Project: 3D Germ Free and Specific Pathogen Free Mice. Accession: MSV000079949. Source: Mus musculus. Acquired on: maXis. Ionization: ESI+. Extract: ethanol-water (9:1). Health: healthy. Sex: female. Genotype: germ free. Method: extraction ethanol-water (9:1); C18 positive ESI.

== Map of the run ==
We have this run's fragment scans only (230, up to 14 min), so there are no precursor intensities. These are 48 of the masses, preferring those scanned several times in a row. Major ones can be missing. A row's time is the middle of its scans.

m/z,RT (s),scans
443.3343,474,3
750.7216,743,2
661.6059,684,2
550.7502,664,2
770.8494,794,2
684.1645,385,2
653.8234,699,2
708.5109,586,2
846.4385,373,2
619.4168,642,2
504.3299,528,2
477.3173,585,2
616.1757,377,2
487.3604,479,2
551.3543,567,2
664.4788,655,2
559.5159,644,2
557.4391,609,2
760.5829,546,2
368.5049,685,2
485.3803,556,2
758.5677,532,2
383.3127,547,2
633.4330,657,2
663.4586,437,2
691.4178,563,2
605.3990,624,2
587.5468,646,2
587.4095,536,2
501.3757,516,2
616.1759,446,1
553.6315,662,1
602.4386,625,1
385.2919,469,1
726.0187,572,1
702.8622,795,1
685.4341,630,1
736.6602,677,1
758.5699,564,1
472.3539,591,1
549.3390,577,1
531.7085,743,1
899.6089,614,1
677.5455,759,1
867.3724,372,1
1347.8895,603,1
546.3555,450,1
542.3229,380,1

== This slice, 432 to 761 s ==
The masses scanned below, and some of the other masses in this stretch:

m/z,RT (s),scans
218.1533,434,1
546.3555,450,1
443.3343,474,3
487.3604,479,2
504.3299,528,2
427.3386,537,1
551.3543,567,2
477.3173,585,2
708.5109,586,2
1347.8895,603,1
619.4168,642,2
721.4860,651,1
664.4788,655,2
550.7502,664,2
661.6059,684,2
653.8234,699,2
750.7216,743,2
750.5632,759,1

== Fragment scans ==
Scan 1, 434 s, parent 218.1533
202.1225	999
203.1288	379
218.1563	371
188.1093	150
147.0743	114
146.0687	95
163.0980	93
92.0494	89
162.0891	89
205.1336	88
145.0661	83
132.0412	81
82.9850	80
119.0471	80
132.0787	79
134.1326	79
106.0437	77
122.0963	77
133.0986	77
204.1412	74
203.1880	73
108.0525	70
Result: Ion formula probably C14H20NO+.
Fragment ions:
m/z 92.0494 C6H6N+ (loss of C8H14O)
m/z 122.0963 C8H12N+ (loss of C6H8O)
m/z 202.1225 C13H16NO+ (loss of CH4)
m/z 218.1563 C14H20NO+ (precursor)

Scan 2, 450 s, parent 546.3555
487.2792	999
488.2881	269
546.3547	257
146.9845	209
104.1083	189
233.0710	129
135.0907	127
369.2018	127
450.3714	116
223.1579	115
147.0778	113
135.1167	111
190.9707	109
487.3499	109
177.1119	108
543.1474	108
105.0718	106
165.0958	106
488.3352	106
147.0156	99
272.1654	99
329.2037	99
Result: Ion C26H54NNaO7P+, likely [M+Na]+ of C26H54NO7P; structure open. This scan alone may not settle the call.
Fragment ions:
m/z 135.1167 C10H15+
m/z 146.9845 C4H4O4P+
m/z 190.9707 C3H5NaO6P+
m/z 272.1654 C17H22NO2+
m/z 369.2018 C16H34O7P+ (loss of C10H20NNa)
m/z 450.3714 C24H53NO4P+ (loss of C2HNaO3)
m/z 487.2792 C23H45NaO7P+ (loss of C3H9N)
m/z 546.3547 C26H54NNaO7P+ (precursor)

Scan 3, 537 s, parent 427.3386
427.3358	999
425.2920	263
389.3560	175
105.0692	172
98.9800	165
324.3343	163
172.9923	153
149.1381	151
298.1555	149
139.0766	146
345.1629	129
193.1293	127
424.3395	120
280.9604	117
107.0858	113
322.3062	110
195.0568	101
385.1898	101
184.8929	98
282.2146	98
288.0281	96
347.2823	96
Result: Fragments with one fitting formula: 107.0858 C8H11+, 105.0692 C8H9+. No formula scored well. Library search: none.

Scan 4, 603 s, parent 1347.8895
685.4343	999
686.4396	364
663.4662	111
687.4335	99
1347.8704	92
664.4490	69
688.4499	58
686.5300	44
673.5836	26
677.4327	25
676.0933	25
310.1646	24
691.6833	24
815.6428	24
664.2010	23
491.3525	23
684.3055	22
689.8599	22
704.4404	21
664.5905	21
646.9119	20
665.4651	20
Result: Ion formula probably C84H126NaO8P2+. Another ion of the same compound would help confirm this. Some main peaks are unassigned, so the spectrum may be mixed.

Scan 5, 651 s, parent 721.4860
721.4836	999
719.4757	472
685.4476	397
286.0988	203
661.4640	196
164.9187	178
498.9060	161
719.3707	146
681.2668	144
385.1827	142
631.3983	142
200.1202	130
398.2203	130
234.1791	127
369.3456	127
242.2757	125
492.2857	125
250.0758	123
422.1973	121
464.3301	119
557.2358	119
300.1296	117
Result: Losses from the precursor: C2H4O2 to 661.4640. No formula scored well. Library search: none.

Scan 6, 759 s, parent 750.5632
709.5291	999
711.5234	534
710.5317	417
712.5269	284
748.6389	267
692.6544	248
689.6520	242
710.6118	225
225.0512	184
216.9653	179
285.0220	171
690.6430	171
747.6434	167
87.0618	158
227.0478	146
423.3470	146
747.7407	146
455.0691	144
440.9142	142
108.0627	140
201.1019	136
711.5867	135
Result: Ion formula probably C40H81NO9P+.

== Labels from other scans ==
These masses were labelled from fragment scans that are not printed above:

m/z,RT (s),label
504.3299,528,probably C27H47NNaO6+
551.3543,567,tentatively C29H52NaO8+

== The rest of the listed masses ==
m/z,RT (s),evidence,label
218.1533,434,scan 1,tentatively C14H20NO+
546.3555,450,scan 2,probably C26H54NO7P [M+Na]+
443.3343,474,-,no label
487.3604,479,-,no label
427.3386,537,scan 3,no label
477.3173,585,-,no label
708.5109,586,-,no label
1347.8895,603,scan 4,tentatively C84H126NaO8P2+ (the spectrum may be mixed)
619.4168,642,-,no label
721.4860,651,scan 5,no label
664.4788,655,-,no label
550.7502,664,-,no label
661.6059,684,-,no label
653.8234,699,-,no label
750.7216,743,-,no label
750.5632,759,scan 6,tentatively C40H81NO9P+